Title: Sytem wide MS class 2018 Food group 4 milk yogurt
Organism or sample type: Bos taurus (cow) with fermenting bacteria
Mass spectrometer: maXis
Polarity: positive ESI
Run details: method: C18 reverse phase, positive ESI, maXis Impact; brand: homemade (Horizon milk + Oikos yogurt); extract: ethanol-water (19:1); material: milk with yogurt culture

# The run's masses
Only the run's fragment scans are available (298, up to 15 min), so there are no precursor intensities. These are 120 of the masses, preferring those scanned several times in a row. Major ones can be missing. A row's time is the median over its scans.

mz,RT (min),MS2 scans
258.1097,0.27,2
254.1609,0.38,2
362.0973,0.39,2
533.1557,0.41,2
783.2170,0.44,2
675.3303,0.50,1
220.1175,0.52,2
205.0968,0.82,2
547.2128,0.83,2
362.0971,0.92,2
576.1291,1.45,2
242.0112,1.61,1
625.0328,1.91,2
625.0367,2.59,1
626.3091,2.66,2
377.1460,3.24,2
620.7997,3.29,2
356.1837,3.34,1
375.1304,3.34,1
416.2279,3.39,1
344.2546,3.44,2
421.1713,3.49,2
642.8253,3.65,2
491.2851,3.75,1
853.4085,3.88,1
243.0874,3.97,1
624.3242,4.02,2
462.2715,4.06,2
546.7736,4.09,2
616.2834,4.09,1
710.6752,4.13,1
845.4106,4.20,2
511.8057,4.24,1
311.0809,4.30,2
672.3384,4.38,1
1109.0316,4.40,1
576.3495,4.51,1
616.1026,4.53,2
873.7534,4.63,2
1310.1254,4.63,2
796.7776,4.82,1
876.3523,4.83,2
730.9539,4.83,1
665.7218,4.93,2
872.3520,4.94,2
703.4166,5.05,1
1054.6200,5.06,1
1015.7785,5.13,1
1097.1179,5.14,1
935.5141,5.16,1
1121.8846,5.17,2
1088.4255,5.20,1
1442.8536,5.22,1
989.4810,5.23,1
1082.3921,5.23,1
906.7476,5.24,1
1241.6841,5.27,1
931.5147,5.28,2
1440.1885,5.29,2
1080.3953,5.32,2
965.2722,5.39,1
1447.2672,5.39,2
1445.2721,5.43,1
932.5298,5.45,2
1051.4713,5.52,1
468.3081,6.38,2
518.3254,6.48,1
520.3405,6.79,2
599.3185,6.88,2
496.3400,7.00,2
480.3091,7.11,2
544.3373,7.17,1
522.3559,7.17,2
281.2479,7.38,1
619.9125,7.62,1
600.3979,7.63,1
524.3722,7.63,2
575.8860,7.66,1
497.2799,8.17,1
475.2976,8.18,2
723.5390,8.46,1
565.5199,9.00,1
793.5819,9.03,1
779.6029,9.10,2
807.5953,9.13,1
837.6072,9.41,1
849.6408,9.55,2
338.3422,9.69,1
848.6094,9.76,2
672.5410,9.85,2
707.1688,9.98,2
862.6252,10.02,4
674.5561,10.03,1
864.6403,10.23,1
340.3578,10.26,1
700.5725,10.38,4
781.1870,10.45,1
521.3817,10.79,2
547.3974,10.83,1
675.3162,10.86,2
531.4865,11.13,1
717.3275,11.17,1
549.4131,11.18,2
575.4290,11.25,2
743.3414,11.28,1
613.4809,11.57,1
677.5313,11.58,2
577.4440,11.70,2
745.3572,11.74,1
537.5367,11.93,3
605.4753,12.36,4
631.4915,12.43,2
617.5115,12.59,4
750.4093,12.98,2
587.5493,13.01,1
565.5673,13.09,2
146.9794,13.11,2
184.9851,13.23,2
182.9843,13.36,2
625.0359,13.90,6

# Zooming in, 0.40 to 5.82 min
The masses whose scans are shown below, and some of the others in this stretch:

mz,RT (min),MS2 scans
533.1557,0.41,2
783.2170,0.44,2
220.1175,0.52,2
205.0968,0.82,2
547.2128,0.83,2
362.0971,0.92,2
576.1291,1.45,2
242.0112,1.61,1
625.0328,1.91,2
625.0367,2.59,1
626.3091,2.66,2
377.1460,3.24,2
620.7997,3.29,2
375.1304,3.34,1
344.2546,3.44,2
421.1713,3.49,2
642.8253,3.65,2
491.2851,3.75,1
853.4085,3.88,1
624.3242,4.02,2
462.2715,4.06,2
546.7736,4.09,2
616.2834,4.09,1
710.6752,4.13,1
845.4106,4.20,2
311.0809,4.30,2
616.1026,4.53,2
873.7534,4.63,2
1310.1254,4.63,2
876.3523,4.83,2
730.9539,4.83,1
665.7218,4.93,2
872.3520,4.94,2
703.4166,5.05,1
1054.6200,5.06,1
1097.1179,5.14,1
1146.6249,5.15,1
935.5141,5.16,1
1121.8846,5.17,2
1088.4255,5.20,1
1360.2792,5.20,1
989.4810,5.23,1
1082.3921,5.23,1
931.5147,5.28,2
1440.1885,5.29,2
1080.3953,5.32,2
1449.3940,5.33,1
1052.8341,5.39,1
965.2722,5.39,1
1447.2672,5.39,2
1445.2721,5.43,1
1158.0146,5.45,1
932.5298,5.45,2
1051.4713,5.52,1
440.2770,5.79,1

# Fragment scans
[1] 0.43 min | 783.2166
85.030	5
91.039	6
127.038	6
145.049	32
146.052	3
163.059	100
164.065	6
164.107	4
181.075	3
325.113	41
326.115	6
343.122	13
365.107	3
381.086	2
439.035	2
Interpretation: Fragments with one fitting formula: 163.059 C6H11O5+, 127.038 C6H7O3+, 91.039 C3H7O3+. Formula: undetermined. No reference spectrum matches.

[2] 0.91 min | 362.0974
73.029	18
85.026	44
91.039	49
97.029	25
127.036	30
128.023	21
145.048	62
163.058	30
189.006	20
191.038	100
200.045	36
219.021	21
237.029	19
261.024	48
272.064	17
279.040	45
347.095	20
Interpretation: Fragments with one fitting formula: 91.039 C3H7O3+, 73.029 C3H5O2+. Formula: undetermined. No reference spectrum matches.

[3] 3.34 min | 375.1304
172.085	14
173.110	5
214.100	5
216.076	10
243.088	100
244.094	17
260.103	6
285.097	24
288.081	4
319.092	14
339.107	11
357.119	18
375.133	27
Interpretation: Ion C17H19N4O6+, likely [M+H]+ of C17H18N4O6; structure open. Class: Pteridines and derivatives.
Annotated peaks:
339.107 C17H15N4O4+ (loss of 2 H2O)
319.092 C15H15N2O6+ (loss of C2H4N2)
285.097 C14H13N4O3+ (loss of C3H6O3)
244.094 C12H12N4O2+•
243.088 C14H13NO3+•
216.076 C11H10N3O2+
Chance of each structure for C17H18N4O6 [M+H]+:
27% Cc1cc2nc3c(=O)[nH]c(=O)nc-3n(CC(O)C(O)C(=O)CO)c2cc1C
6% Cc1cc2nc3c(=O)[nH]c(=O)nc-3n(CC3OC(O)C(O)C3O)c2cc1C
67% something else

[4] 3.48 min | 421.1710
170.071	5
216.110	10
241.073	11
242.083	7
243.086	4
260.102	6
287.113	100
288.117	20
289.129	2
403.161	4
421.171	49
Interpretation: Ion C19H25N4O7+, likely [M+H]+ of C19H24N4O7; structure open.
Annotated peaks:
421.171 precursor
287.113 C14H15N4O3+
260.102 C13H14N3O3+
243.086 C12H11N4O2+
170.071 C10H8N3+
Chance of each structure for C19H24N4O7 [M+H]+:
8% Cc1cc2nc3c(=O)[nH]c(=O)nc-3n(CC(O)C(O)C(O)CO)c2cc1CCCO (in silico)
4% Cc1cc2nc3c(=O)n(C(C)O)c(=O)nc-3n(CC(O)C(O)C(O)CO)c2cc1C
88% something else

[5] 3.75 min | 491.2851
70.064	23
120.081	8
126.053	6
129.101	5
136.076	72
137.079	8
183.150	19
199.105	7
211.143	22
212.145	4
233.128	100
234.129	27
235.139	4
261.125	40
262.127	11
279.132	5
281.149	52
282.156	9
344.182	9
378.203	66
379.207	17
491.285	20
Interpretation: Ion C25H39N4O6+, likely [M+H]+ of C25H38N4O6; structure open. Class: Polypeptides.
Annotated peaks:
491.285 precursor
279.132 C14H19N2O4+
261.125 C17H15N3+•
235.139 C8H19N4O4+
233.128 C13H17N2O2+
211.143 C11H19N2O2+
136.076 C8H10NO+
129.101 C6H13N2O+
120.081 C8H10N+
70.064 C4H8N+
Chance of each structure for C25H38N4O6 [M+H]+:
11% CCC(C)C(N)C(=O)N1CCCC1C(=O)NC(Cc1ccc(O)cc1)C(=O)NC(C(=O)O)C(C)C (in silico)
8% CC(C)CC(N)C(=O)N1CCCC1C(=O)NC(Cc1ccc(O)cc1)C(=O)NC(C(=O)O)C(C)C (in silico)
81% something else

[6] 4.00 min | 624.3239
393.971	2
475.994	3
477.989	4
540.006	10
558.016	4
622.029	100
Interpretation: Ion formula probably C28H50NO14+. This spectrum alone may not be enough to confirm it. Some main peaks are unassigned, so the spectrum may be mixed.

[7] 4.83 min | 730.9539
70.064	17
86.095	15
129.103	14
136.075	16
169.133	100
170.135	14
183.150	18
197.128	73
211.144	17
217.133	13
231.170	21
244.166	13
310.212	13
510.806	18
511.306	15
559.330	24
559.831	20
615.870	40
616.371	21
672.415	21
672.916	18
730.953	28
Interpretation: Fragments with one fitting formula: 169.133 C9H17N2O+, 70.064 C4H8N+. Formula: undetermined. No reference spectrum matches.

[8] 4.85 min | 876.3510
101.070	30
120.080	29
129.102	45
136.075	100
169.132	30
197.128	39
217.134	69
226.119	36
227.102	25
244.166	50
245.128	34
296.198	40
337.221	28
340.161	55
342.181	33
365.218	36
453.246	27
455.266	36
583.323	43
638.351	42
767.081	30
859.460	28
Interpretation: Fragments with one fitting formula: 136.075 C8H10NO+, 129.102 C6H13N2O+, 120.080 C8H10N+. Formula: undetermined. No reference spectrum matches.

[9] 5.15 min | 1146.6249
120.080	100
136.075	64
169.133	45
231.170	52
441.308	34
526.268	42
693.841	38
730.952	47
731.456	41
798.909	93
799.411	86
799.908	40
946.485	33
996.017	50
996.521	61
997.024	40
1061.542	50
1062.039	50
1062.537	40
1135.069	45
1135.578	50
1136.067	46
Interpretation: Fragments with one fitting formula: 169.133 C9H17N2O+, 136.075 C8H10NO+, 120.080 C8H10N+. Formula: undetermined. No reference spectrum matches.

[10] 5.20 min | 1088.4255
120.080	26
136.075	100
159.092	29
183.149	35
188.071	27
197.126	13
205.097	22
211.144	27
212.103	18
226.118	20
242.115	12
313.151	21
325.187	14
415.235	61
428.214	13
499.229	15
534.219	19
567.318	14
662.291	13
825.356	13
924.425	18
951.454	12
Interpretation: Fragments with one fitting formula: 136.075 C8H10NO+, 120.080 C8H10N+. Formula: undetermined. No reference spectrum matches.

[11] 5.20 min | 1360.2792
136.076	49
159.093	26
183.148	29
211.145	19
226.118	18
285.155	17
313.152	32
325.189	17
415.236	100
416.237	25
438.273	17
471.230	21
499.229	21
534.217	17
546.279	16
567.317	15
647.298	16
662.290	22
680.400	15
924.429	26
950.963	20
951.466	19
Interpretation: Fragments with one fitting formula: 136.076 C8H10NO+. Formula: undetermined. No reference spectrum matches.

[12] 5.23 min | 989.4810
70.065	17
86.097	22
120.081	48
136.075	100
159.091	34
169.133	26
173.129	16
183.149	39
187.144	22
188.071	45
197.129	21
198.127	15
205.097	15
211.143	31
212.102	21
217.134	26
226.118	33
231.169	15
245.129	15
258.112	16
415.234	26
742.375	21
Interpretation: Fragments with one fitting formula: 169.133 C9H17N2O+, 159.091 C10H11N2+, 136.075 C8H10NO+, 120.081 C8H10N+, 70.065 C4H8N+. Formula: undetermined. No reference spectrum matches.

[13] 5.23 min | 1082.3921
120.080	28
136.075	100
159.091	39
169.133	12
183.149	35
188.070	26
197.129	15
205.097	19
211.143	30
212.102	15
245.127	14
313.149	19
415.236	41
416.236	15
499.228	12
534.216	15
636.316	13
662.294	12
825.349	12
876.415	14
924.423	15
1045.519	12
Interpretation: Fragments with one fitting formula: 169.133 C9H17N2O+, 159.091 C10H11N2+, 136.075 C8H10NO+, 120.080 C8H10N+. Formula: undetermined. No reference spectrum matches.

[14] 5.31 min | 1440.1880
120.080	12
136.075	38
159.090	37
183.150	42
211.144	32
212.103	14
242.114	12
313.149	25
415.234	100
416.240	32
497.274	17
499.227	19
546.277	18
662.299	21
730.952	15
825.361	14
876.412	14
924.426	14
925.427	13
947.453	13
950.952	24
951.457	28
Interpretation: Fragments with one fitting formula: 159.090 C10H11N2+, 136.075 C8H10NO+, 120.080 C8H10N+. Formula: undetermined. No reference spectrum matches.

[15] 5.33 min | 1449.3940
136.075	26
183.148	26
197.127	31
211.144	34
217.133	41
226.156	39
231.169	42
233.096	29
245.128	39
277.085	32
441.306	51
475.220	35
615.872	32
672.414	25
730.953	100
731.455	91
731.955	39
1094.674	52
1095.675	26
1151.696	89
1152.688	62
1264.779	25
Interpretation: Fragments with one fitting formula: 136.075 C8H10NO+. Formula: undetermined. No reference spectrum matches.

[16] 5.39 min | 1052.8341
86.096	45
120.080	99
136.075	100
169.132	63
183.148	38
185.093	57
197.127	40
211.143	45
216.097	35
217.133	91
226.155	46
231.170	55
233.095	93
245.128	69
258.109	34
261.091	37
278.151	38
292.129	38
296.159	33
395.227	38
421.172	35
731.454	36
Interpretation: Fragments with one fitting formula: 169.132 C9H17N2O+, 120.080 C8H10N+, 86.096 C5H12N+. Formula: undetermined. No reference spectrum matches.

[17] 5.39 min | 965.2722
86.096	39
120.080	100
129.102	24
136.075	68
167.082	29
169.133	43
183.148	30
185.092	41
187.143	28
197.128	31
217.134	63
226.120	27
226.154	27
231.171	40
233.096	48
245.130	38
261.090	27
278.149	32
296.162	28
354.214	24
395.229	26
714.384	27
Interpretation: Fragments with one fitting formula: 169.133 C9H17N2O+, 136.075 C8H10NO+, 129.102 C6H13N2O+, 120.080 C8H10N+, 86.096 C5H12N+. Formula: undetermined. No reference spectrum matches.

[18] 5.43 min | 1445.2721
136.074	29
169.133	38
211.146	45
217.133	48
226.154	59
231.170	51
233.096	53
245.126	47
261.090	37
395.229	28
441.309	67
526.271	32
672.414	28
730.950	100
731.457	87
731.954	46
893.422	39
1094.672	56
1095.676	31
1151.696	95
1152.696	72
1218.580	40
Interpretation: Fragments with one fitting formula: 169.133 C9H17N2O+. Formula: undetermined. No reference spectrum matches.

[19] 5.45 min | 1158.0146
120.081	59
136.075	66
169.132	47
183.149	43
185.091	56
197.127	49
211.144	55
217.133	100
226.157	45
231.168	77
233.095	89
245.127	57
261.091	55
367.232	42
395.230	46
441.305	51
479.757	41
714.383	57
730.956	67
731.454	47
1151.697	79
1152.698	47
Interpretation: Fragments with one fitting formula: 136.075 C8H10NO+, 120.081 C8H10N+. Formula: undetermined. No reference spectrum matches.

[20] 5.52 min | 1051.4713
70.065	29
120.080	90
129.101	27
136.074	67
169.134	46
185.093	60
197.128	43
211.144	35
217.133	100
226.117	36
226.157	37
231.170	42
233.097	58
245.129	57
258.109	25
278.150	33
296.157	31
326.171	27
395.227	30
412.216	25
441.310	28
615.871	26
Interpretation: Fragments with one fitting formula: 129.101 C6H13N2O+, 120.080 C8H10N+, 70.065 C4H8N+. Formula: undetermined. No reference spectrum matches.

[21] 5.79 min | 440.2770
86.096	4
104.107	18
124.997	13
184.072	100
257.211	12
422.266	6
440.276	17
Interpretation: LPC 12:0, C20H42NO7P, [M+H]+; lysophosphatidylcholine by its class-specific fragments.
Annotated peaks:
440.276 precursor
257.211 C15H29O3+
184.072 C5H15NO4P+
104.107 C5H14NO+
86.096 C5H12N+

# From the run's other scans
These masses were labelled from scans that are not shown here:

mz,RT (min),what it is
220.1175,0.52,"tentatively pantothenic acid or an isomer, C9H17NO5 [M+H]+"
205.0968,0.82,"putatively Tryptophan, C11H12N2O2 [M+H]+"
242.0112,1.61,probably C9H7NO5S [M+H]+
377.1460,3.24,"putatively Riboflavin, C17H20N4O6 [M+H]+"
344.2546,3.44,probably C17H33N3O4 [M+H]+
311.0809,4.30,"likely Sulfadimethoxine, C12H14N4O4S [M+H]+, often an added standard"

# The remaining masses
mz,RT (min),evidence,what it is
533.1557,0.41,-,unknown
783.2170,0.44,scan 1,unknown
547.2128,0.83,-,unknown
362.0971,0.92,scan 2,unknown
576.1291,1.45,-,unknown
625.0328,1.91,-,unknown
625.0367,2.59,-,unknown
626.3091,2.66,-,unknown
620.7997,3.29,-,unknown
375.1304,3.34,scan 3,probably C17H18N4O6 [M+H]+
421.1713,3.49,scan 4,probably C19H24N4O7 [M+H]+
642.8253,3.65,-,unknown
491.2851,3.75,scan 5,probably C25H38N4O6 [M+H]+
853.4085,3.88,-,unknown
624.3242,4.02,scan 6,tentatively C28H50NO14+ (the spectrum may be mixed)
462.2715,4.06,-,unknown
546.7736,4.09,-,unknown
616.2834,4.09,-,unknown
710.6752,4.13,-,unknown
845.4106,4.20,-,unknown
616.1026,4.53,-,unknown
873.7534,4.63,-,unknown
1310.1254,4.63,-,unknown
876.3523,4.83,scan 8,unknown
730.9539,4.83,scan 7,unknown
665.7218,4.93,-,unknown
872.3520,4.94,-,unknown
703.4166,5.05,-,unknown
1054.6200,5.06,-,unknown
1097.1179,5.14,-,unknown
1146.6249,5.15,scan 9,unknown
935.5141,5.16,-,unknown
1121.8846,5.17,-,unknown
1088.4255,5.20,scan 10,unknown
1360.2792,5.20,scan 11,unknown
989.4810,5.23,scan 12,unknown
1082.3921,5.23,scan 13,unknown
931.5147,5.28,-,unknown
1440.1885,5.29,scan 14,unknown
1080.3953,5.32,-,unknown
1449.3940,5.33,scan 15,unknown
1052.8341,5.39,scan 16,unknown
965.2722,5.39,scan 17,unknown
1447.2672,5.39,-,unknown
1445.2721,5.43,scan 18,unknown
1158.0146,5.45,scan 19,unknown
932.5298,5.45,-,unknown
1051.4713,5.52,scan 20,unknown
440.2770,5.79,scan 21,"LPC 12:0, C20H42NO7P [M+H]+"